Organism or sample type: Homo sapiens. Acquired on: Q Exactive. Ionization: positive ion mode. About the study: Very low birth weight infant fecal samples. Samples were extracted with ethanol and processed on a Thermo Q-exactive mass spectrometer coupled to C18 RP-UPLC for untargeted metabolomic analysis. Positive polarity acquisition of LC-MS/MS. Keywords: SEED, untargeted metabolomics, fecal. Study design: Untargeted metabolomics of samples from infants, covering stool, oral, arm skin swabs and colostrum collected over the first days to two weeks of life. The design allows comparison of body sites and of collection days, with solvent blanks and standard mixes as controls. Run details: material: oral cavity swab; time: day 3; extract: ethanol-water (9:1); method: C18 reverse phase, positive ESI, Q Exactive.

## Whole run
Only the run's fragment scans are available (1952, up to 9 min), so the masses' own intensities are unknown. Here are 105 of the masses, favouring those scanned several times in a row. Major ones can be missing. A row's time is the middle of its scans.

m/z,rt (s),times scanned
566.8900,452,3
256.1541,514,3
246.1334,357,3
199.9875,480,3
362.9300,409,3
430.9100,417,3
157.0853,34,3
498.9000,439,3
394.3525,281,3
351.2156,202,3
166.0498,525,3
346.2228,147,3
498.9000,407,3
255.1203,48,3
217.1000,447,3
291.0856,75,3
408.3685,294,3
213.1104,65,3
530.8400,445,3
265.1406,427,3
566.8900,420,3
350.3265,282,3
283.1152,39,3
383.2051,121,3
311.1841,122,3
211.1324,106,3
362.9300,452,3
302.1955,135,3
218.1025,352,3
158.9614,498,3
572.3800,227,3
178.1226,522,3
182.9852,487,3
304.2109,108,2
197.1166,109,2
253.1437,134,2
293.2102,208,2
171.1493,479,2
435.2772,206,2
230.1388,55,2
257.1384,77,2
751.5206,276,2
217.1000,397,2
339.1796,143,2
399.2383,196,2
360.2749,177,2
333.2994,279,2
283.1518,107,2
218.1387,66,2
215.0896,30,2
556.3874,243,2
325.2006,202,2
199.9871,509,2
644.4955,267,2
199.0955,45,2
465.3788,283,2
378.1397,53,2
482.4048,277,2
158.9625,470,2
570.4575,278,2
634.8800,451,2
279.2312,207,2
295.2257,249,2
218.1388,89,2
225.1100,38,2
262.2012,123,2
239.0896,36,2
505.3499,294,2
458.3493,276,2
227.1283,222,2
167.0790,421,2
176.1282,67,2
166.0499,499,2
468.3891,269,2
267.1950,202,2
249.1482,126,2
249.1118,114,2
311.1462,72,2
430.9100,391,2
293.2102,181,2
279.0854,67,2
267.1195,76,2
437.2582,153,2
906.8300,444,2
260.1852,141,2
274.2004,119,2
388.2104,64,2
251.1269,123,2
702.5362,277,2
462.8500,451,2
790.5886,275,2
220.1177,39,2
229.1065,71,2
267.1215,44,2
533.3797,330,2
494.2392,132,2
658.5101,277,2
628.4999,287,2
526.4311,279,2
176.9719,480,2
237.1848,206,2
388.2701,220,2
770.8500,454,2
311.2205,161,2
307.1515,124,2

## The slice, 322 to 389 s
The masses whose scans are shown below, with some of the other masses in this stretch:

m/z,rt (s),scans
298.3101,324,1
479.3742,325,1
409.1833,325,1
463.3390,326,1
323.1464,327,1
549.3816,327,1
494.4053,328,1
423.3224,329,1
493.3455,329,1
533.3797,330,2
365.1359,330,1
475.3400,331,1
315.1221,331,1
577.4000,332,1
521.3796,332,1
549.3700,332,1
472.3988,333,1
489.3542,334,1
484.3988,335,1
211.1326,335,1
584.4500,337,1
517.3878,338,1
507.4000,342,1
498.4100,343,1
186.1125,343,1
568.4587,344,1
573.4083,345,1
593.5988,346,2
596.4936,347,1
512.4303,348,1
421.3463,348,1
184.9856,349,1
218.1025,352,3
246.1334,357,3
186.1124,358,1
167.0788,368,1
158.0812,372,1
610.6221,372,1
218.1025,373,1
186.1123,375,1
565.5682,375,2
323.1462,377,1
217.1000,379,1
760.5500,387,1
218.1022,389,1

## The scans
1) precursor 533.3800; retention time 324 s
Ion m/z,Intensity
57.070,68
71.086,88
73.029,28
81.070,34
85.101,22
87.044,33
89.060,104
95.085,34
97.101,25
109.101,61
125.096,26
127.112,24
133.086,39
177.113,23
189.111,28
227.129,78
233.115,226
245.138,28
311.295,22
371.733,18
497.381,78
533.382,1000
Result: C30H54NaO6+; most likely C30H54O6 as [M+Na]+. No structure assigned. This scan alone may not settle the call. Estimated probability 0.86.

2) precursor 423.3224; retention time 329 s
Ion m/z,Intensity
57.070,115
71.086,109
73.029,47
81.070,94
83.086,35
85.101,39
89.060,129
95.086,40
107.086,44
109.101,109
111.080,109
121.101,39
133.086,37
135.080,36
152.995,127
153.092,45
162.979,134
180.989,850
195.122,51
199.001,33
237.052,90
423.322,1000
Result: By mass alone: 109.101 C8H13+, 89.060 C4H9O2+, 81.070 C6H9+, 71.086 C5H11+, 57.070 C4H9+.

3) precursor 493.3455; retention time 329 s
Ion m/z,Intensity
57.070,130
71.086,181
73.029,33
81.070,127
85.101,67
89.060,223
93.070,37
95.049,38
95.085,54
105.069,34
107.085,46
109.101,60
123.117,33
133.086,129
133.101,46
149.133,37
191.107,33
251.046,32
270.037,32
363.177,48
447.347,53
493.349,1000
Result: Tentative composition C27H50NaO6+.

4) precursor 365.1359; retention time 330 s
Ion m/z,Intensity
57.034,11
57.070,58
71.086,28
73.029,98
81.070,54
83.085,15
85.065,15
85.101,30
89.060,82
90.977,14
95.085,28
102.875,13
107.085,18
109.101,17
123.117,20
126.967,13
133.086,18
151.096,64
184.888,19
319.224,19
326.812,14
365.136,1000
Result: Tentatively Di(propylene glycol) dibenzoate, CC(COCC(C)OC(=O)c1ccccc1)OC(=O)c1ccccc1 (C20H22O5, [M+Na]+). Estimated probability 0.55. Class: Benzene and substituted derivatives. Another ion of the same compound would help confirm this.

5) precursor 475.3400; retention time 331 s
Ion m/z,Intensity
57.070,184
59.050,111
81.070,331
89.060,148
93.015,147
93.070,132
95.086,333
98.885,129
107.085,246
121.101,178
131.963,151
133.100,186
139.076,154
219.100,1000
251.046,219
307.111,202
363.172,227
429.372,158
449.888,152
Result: By mass alone: 107.085 C8H11+, 95.086 C7H11+, 89.060 C4H9O2+, 81.070 C6H9+, 57.070 C4H9+.

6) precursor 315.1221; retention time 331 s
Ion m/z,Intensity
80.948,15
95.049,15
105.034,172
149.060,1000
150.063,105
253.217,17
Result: Assigned ions: 149.060 C9H9O2+, 105.034 C7H5O+. [M+H]+ of C18H18O5, probably Diethylene glycol dibenzoate, O=C(OCCOCCOC(=O)c1ccccc1)c1ccccc1. Estimated probability 0.84.
Ranked candidates for C18H18O5 [M+H]+:
Diethylene glycol dibenzoate, O=C(OCCOCCOC(=O)c1ccccc1)c1ccccc1 (0.84)
none of these (0.16)

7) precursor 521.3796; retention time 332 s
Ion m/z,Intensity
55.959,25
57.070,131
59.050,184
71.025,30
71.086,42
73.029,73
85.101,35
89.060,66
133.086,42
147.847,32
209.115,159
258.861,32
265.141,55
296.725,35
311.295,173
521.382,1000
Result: Peaks explained: 311.295 C20H39O2+, 59.050 C3H7O+. Tentative composition C29H54NaO6+.

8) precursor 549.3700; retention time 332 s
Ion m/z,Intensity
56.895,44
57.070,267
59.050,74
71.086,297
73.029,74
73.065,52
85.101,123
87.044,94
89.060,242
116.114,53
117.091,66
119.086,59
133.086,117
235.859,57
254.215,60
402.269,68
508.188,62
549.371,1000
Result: By mass alone: 89.060 C4H9O2+, 87.044 C4H7O2+, 85.101 C6H13+, 71.086 C5H11+, 57.070 C4H9+.

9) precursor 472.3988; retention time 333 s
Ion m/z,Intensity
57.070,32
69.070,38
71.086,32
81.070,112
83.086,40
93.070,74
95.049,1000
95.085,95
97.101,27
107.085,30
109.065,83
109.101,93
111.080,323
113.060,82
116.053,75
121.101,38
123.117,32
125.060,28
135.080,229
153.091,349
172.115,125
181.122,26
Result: Tentative composition C27H54NO5+. Another ion of the same compound would help confirm this. Estimated probability 0.68.

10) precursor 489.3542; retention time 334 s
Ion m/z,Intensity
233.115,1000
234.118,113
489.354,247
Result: C28H50NaO5+; most likely C28H50O5 as [M+Na]+. No structure assigned. Estimated probability 0.87.

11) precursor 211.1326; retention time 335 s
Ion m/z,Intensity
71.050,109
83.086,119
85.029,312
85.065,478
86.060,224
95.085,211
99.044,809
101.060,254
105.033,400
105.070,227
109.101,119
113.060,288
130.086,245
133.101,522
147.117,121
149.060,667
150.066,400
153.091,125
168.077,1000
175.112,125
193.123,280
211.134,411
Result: Neutral losses: H2O to 193.123, 2 H2O to 175.112, CH2O2 + H2O to 147.117. Assigned product ions: 149.060 C9H9O2+, 105.033 C7H5O+, 99.044 C5H7O2+, 85.065 C5H9O+. C12H19O3+; most likely C12H18O3 as [M+H]+. No structure assigned. Estimated probability 0.71.

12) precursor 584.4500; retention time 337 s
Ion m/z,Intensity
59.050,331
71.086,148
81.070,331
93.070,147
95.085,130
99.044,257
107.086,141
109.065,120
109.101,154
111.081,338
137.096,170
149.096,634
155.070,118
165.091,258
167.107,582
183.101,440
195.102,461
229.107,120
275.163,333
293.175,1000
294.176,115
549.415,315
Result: Neutral losses: H2O + NH3 to 549.415. Peaks explained: 293.175 C17H25O4+, 195.102 C11H15O3+, 183.101 C10H15O3+, 167.107 C10H15O2+. Tentative composition C33H62NO7+. Estimated probability 0.58.

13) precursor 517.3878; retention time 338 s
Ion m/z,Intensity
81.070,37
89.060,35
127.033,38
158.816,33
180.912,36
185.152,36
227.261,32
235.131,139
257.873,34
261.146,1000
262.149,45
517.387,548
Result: C30H54NaO5+; most likely C30H54O5 as [M+Na]+. No structure assigned. Estimated probability 0.98.

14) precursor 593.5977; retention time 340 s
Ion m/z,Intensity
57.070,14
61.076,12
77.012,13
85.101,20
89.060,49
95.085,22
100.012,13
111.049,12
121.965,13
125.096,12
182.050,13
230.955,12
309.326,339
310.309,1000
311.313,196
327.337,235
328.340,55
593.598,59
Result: Likely CCCCCCCCCCCCCCCCCC(=O)NCCNC(=O)CCCCCCCCCCCCCCCCC or a close isomer (C38H76N2O2, [M+H]+). Estimated probability 0.75. Class: Fatty Acyls.

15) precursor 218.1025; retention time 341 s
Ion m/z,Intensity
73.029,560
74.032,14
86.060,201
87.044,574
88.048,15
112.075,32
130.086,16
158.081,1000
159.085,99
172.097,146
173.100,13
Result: Neutral losses: CH2O2 to 172.097, C2H4O2 to 158.081, C5H8O4 to 86.060. Fragments: 158.081 C7H12NO3+, 87.044 C4H7O2+, 73.029 C3H5O2+. C9H16NO5+; most likely C9H15NO5 as [M+H]+. No structure assigned. Estimated probability 0.80.
Ranked candidates for C9H15NO5 [M+H]+:
2-[2-acetyloxyethyl(formyl)amino]ethyl acetate, CC(=O)OCCN(C=O)CCOC(C)=O (0.11)
none of these (0.89)

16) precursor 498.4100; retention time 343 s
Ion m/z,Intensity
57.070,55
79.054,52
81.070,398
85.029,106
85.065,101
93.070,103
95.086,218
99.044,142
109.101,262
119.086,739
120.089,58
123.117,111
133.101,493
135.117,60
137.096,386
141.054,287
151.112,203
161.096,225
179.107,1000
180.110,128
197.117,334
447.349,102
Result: Fragment formulas: 179.107 C11H15O2+, 119.086 C9H11+, 81.070 C6H9+. Tentative composition C29H56NO5+. Estimated probability 0.56.

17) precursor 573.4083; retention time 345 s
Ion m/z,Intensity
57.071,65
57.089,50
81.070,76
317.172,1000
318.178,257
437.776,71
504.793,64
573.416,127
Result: Assigned ions: 317.172 C17H26NaO4+, 81.070 C6H9+, 57.071 C4H9+. C33H58NaO6+; most likely C33H58O6 as [M+Na]+. No structure assigned. Estimated probability 0.95.

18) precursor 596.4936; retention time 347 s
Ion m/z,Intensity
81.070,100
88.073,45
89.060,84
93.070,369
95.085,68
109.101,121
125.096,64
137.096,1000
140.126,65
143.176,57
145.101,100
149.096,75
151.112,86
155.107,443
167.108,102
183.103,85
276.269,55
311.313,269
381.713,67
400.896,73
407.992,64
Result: Tentative composition C35H66NO6+. This scan alone may not settle the call. Estimated probability 0.58.

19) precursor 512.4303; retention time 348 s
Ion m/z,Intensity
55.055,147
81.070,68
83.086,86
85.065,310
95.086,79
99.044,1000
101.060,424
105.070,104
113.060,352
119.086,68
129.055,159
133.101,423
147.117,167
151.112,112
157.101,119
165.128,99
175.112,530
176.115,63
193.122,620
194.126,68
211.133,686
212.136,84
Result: C30H58NO5+; most likely C30H54O5 as [M+NH4]+. No structure assigned. Estimated probability 0.77.

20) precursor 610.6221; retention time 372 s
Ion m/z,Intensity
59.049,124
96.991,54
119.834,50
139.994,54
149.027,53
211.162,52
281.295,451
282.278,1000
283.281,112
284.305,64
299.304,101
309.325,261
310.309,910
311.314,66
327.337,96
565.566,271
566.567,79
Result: Ion formula C38H80N3O2+; adduct and structure open. Another ion of the same compound would help confirm this. Estimated probability 0.93.

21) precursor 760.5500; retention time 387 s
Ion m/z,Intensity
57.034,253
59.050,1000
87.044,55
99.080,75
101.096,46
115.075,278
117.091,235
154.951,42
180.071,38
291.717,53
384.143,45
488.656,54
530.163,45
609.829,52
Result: By mass alone: 87.044 C4H7O2+, 59.050 C3H7O+, 57.034 C3H5O+.

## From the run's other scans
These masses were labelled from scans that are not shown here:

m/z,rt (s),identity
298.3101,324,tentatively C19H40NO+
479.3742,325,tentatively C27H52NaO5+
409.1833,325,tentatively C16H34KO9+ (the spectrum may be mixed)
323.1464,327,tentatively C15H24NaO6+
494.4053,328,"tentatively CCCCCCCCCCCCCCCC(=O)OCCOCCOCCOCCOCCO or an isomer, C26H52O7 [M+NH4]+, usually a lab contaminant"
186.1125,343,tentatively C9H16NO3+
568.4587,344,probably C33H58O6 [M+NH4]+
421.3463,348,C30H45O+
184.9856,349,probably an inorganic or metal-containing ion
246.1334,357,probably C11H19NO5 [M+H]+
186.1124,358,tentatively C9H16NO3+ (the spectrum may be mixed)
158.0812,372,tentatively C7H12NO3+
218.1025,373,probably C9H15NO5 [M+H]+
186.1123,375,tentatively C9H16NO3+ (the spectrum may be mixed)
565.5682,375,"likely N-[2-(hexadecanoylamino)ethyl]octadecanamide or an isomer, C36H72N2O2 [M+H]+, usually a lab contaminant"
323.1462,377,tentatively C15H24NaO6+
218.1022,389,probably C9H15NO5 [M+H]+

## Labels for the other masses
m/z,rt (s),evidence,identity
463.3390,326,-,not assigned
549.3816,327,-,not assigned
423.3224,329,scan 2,not assigned
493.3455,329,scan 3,tentatively C27H50NaO6+
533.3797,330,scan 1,probably C30H54O6 [M+Na]+
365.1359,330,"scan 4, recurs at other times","tentatively Di(propylene glycol) dibenzoate, C20H22O5 [M+Na]+, usually a lab contaminant (perhaps background, or a peak's tail)"
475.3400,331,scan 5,not assigned
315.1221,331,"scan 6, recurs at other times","likely Diethylene glycol dibenzoate, C18H18O5 [M+H]+, usually a lab contaminant (perhaps background, or a peak's tail)"
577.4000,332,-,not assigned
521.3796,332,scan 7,tentatively C29H54NaO6+
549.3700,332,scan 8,not assigned
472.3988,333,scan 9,tentatively C27H54NO5+
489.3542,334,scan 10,probably C28H50O5 [M+Na]+
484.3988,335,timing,probably [M+NH4]+ of the molecule that gives 489.3542 (C28H50O5)
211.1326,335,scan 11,probably C12H18O3 [M+H]+
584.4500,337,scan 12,tentatively C33H62NO7+
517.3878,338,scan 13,probably C30H54O5 [M+Na]+
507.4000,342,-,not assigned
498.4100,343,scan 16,tentatively C29H56NO5+
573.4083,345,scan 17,probably C33H58O6 [M+Na]+
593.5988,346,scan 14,"likely CCCCCCCCCCCCCCCCCC(=O)NCCNC(=O)CCCCCCCCCCCCCCCCC or an isomer, C38H76N2O2 [M+H]+, usually a lab contaminant"
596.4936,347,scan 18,tentatively C35H66NO6+
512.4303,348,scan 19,probably C30H54O5 [M+NH4]+
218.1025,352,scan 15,probably C9H15NO5 [M+H]+
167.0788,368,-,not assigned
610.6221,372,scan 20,probably C38H80N3O2+
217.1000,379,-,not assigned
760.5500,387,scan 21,not assigned

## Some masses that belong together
- At 334 s, 2 masses probably come from one molecule, C28H50O5: 489.3542 [M+Na]+ and 484.3988 [M+NH4]+.